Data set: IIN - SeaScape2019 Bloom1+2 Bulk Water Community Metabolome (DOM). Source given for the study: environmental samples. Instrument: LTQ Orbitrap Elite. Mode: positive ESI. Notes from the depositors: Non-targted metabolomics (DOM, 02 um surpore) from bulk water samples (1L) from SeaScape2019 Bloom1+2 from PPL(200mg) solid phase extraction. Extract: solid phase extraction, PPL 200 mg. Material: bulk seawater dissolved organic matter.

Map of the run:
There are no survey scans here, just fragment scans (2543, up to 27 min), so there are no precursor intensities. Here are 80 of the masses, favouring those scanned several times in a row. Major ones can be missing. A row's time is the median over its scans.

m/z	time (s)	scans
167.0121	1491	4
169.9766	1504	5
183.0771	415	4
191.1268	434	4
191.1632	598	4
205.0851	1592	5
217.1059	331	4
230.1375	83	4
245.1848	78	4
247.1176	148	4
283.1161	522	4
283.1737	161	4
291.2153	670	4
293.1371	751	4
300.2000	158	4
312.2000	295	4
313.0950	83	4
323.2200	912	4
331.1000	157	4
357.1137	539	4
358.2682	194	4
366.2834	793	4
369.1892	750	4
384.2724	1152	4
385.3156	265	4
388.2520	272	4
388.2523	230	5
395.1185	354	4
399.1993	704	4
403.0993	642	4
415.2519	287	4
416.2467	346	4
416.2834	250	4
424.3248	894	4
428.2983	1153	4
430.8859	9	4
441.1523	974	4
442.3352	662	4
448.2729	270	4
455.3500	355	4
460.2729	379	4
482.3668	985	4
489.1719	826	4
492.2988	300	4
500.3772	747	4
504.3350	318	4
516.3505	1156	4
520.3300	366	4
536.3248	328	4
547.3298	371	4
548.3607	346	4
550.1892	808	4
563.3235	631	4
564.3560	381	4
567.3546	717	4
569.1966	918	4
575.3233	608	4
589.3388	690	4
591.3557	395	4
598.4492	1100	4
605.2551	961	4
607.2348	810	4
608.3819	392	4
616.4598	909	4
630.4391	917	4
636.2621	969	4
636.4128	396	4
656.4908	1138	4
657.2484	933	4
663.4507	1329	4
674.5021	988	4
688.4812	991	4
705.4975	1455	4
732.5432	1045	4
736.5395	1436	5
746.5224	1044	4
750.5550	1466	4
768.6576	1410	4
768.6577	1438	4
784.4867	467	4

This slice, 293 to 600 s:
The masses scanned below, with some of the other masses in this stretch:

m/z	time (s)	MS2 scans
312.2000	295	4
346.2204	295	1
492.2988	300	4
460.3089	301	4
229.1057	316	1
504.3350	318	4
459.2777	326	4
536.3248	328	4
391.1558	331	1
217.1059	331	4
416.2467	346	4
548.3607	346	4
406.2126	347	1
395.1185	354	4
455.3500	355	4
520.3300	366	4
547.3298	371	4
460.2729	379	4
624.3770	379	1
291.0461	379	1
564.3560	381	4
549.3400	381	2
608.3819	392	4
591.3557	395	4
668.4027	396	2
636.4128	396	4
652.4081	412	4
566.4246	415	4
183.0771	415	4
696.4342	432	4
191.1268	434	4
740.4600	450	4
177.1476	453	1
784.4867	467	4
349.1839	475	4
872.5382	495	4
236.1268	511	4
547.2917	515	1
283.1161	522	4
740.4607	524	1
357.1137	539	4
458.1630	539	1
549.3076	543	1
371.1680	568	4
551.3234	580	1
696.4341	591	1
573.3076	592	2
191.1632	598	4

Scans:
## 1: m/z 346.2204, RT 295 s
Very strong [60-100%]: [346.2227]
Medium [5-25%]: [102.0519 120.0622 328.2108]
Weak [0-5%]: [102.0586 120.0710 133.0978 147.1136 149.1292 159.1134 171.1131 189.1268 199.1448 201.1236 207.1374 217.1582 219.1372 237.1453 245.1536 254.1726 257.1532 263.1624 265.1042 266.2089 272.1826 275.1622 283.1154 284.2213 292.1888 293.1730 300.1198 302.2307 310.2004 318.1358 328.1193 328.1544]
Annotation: The ion is C17H32NO6+. A better scan would help confirm this.

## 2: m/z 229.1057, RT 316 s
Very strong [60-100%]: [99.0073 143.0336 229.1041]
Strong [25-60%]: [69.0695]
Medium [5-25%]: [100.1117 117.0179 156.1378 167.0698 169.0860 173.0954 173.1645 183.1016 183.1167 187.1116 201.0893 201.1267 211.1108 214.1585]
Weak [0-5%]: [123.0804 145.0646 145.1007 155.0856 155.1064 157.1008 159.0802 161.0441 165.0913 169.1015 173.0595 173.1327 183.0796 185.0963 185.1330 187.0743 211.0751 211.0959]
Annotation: Small ions: 169.0860 C9H13O3+, 167.0698 C9H11O3+, 143.0336 C6H7O4+, 117.0179 C4H5O4+, 99.0073 C4H3O3+, 69.0695 C5H9+. No formula scored well. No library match.

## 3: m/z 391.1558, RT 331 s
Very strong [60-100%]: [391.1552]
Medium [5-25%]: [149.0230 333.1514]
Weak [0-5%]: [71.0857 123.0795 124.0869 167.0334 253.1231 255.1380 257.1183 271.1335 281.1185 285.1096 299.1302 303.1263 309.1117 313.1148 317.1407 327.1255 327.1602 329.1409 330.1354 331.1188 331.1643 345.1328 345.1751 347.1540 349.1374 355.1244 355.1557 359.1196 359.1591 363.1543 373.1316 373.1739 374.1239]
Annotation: Ion C15H28NaO10+, likely [M+Na]+ of C15H28O10; structure open. This ion alone may not settle the call.
Assigned peaks:
  71.0857: C5H11+
  123.0795: C8H11O+
  149.0230: C8H5O3+
  167.0334: C8H7O4+
  333.1514: C13H26NaO8+ (C2H2O2 lost)
  391.1552: C15H28NaO10+ (precursor)

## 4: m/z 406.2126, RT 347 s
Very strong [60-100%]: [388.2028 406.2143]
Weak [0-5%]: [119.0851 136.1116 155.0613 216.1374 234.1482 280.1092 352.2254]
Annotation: Ion C23H33ClNO3+, likely [M+H]+ of C23H32ClNO3; structure open.
Assigned peaks:
  216.1374: C14H18NO+ (C9H15ClO2 lost)
  388.2028: C23H31ClNO2+ (H2O lost)
  406.2143: C23H33ClNO3+ (precursor)
Chance of each structure for C23H32ClNO3 [M+H]+:
  halichlorine, CC1C=CC(O)C=C(Cl)CCOC(=O)C2=CCC3CCCC4(CCCC14)N3C2, p=0.46
  not listed, p=0.54

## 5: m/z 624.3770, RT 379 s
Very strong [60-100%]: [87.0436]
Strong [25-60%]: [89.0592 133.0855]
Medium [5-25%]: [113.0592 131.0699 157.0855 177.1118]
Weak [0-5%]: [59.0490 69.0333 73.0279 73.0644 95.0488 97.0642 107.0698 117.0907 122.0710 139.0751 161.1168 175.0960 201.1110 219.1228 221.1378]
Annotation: Small ions: 157.0855 C8H13O3+, 133.0855 C6H13O3+, 131.0699 C6H11O3+, 113.0592 C6H9O2+, 89.0592 C4H9O2+, 87.0436 C4H7O2+. No formula scored well. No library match.

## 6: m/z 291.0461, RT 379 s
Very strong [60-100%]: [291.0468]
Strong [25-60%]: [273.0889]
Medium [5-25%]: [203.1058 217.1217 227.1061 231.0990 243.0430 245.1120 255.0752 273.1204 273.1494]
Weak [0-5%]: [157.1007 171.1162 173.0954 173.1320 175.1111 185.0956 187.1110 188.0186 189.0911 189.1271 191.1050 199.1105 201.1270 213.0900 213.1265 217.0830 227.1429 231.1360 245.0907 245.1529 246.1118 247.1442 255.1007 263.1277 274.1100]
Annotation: The ion is C12H12NaO7+. This ion alone may not settle the call.

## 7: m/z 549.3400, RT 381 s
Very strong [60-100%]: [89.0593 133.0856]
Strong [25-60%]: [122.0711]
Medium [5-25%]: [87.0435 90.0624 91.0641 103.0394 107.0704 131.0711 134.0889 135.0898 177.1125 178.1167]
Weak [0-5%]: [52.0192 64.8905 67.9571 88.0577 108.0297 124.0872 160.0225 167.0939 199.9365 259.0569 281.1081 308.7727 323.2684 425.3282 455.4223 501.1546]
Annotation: Small ions: 133.0856 C6H13O3+, 122.0711 C6H8N3+, 107.0704 C4H11O3+, 89.0593 C4H9O2+, 87.0435 C4H7O2+. No formula scored well. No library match.

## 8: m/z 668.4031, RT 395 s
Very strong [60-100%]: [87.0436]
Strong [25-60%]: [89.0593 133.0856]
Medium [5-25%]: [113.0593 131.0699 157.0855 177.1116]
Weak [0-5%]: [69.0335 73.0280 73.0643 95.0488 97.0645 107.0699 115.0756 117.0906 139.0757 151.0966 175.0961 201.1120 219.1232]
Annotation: Small ions: 157.0855 C8H13O3+, 133.0856 C6H13O3+, 131.0699 C6H11O3+, 113.0593 C6H9O2+, 89.0593 C4H9O2+, 87.0436 C4H7O2+. No formula scored well. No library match.

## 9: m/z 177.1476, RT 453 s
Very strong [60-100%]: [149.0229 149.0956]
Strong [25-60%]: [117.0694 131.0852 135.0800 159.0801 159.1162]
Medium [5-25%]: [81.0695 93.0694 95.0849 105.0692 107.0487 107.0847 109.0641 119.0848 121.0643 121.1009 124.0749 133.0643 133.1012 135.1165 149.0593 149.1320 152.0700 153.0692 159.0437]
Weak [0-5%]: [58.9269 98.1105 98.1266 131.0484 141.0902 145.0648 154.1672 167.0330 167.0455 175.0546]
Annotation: Ion C9H21O3+, likely [M+H]+ of C9H20O3; structure open.

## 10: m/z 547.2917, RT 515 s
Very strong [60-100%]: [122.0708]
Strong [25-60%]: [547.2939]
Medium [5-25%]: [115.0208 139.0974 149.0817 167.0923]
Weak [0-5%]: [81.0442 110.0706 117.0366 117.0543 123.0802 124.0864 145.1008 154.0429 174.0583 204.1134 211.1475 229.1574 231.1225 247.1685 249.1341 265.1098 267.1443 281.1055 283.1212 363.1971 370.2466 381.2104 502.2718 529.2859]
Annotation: Small ions: 167.0923 C7H11N4O+, 149.0817 C7H9N4+, 139.0974 C6H11N4+, 122.0708 C6H8N3+. Candidate ion formulas, none certain: C28H43N4O5S+, score 0.13. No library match.

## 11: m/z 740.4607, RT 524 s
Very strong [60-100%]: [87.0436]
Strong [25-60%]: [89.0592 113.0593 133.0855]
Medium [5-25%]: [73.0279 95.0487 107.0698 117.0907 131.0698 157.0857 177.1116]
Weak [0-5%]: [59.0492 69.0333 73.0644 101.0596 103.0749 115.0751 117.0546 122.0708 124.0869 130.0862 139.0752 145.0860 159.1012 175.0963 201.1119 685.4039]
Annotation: [M+NH4]+ of C32H66O17; best candidate, uncertain: HO-PEG16-OH, OCCOCCOCCOCCOCCOCCOCCOCCOCCOCCOCCOCCOCCOCCOCCOCCO. Likely class: Organooxygen compounds.
Assigned peaks:
  73.0279: C3H5O2+
  73.0644: C4H9O+
  87.0436: C4H7O2+
  89.0592: C4H9O2+
  95.0487: C6H7O+
  107.0698: C4H11O3+
  113.0593: C6H9O2+
  117.0907: C6H13O2+
  131.0698: C6H11O3+
  133.0855: C6H13O3+
  157.0857: C8H13O3+
  177.1116: C8H17O4+
Chance of each structure for C32H66O17 [M+NH4]+:
  HO-PEG16-OH, OCCOCCOCCOCCOCCOCCOCCOCCOCCOCCOCCOCCOCCOCCOCCOCCO, p=0.60
  CCOC(O)COCCOCCOCCOCCOCCOCCOCCOCCOCCOCCOCCOCCOCCOCCO, p=0.05
  not listed, p=0.35

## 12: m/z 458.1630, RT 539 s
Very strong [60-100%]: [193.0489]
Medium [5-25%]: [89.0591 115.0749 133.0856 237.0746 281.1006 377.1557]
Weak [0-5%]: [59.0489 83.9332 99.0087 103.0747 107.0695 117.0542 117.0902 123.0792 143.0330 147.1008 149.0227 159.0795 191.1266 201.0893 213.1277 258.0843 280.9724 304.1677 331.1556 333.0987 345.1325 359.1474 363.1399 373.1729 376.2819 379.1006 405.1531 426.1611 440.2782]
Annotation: Ion C20H28NO11+, likely [M+NH4]+ of C20H24O11; structure open.
Assigned peaks:
  59.0489: C3H7O+
  89.0591: C4H9O2+
  103.0747: C5H11O2+
  115.0749: C6H11O2+
  133.0856: C6H13O3+
  143.0330: C6H7O4+
  149.0227: C8H5O3+
  193.0489: C10H9O4+
  237.0746: C12H13O5+
  281.1006: C14H17O6+ (C6H11NO5 lost)

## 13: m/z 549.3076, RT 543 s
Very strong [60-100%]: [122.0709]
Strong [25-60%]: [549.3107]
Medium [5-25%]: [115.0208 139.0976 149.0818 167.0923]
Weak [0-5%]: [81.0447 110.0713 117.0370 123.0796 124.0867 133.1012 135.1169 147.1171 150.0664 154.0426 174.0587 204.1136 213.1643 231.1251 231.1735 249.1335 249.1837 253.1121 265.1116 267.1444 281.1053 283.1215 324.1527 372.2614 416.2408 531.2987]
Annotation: Small ions: 167.0923 C7H11N4O+, 149.0818 C7H9N4+, 139.0976 C6H11N4+, 122.0709 C6H8N3+. Candidate ion formulas, none certain: C28H45N4O5S+, score 0.43. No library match.

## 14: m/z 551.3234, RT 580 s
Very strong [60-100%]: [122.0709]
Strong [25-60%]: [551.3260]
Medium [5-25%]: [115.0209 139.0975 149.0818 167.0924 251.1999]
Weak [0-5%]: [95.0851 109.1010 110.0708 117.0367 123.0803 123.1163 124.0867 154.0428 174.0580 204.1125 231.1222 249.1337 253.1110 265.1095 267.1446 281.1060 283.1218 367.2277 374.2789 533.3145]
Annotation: Tentative composition C28H47N4O5S+.
Assigned peaks:
  115.0209: C5H7OS+
  122.0709: C6H8N3+
  139.0975: C6H11N4+
  149.0818: C7H9N4+
  154.0428: C6H8N3S+
  167.0924: C7H11N4O+
  251.1999: C16H27O2+
  551.3260: C28H47N4O5S+ (precursor)

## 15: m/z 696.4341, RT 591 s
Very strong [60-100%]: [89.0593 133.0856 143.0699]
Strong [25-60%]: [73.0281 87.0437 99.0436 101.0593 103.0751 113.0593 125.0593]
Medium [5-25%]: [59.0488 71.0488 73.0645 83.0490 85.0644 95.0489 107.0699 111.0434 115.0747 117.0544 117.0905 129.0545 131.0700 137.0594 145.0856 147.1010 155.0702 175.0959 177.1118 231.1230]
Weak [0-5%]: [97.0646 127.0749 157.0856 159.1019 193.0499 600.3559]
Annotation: [M+NH4]+ of C30H62O16; a weak lead is HO-PEG15-OH, OCCOCCOCCOCCOCCOCCOCCOCCOCCOCCOCCOCCOCCOCCOCCO or something close to it. This spectrum alone may not be enough to confirm it.
Assigned peaks:
  59.0488: C3H7O+
  71.0488: C4H7O+
  73.0281: C3H5O2+
  73.0645: C4H9O+
  83.0490: C5H7O+
  85.0644: C5H9O+
  87.0437: C4H7O2+
  89.0593: C4H9O2+
  95.0489: C6H7O+
  99.0436: C5H7O2+
  101.0593: C5H9O2+
  103.0751: C5H11O2+
  107.0699: C4H11O3+
  111.0434: C6H7O2+
  113.0593: C6H9O2+
  115.0747: C6H11O2+
  117.0544: C5H9O3+
  117.0905: C6H13O2+
  125.0593: C7H9O2+
  129.0545: C6H9O3+
  131.0700: C6H11O3+
  133.0856: C6H13O3+
  137.0594: C8H9O2+
  143.0699: C7H11O3+
  145.0856: C7H13O3+
  147.1010: C7H15O3+
  155.0702: C8H11O3+
  157.0856: C8H13O3+
  175.0959: C8H15O4+
  177.1118: C8H17O4+
  231.1230: C11H19O5+
Chance of each structure for C30H62O16 [M+NH4]+:
  HO-PEG15-OH, OCCOCCOCCOCCOCCOCCOCCOCCOCCOCCOCCOCCOCCOCCOCCO, p=0.27
  not listed, p=0.73

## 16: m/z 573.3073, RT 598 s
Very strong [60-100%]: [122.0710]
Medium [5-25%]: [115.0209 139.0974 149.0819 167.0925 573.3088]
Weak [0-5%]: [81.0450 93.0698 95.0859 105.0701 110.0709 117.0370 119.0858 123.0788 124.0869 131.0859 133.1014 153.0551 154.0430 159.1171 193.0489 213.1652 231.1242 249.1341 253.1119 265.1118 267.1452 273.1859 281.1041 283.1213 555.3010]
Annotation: Small ions: 167.0925 C7H11N4O+, 149.0819 C7H9N4+, 139.0974 C6H11N4+, 122.0710 C6H8N3+. No formula scored well. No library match.

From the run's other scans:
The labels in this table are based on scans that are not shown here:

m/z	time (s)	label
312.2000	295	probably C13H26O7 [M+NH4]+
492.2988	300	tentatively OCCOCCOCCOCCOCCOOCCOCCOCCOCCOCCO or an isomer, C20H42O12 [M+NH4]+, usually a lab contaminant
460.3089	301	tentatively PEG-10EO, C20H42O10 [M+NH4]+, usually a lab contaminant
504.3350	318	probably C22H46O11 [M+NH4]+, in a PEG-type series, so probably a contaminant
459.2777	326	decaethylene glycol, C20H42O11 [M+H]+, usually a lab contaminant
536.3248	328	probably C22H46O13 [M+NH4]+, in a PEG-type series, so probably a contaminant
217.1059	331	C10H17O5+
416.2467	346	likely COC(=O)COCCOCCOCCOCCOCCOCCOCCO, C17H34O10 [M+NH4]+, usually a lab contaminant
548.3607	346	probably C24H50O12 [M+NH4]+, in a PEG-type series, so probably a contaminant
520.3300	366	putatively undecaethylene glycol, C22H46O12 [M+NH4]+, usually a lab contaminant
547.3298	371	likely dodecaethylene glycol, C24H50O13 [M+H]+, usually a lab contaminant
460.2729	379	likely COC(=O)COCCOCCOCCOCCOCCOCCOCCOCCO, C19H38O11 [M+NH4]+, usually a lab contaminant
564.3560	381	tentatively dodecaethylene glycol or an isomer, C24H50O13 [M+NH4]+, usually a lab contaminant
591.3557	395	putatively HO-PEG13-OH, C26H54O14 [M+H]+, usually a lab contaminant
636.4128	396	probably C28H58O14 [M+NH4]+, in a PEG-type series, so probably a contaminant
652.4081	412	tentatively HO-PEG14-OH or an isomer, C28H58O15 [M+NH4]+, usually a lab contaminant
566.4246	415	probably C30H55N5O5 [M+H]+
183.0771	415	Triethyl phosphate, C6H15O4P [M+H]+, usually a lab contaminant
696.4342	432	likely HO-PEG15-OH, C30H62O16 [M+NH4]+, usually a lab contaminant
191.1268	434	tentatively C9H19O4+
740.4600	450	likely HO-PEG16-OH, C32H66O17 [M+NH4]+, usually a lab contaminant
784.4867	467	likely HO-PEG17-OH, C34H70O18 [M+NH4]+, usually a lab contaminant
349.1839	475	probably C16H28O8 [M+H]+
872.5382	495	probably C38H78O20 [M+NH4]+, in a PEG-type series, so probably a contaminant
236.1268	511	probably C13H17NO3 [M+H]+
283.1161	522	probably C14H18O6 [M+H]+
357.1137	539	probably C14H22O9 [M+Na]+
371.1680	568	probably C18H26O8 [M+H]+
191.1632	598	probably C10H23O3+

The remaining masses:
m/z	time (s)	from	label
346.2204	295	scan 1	probably C17H32NO6+
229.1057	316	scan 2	no label
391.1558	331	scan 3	probably C15H28O10 [M+Na]+
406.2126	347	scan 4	probably C23H32ClNO3 [M+H]+
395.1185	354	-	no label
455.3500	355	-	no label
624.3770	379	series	probably an ethoxylated polymer, one of a series with steps of C2H4O
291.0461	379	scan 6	probably C12H12NaO7+
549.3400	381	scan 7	no label
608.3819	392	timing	probably [M+NH4]+ of the molecule that gives 591.3557 (putatively HO-PEG13-OH), usually a lab contaminant
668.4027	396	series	probably an ethoxylated polymer, one of a series with steps of C2H4O
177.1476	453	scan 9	probably C9H20O3 [M+H]+
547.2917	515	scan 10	no label
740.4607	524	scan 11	tentatively HO-PEG16-OH, C32H66O17 [M+NH4]+, usually a lab contaminant
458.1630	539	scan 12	probably C20H24O11 [M+NH4]+
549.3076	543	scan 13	no label
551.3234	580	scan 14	tentatively C28H47N4O5S+
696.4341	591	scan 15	tentatively HO-PEG15-OH or an isomer, C30H62O16 [M+NH4]+, usually a lab contaminant
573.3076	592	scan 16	no label

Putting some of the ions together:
- At 395 s, 2 masses probably come from one molecule, putatively HO-PEG13-OH (C26H54O14), usually a lab contaminant: 591.3557 [M+H]+ and 608.3819 [M+NH4]+.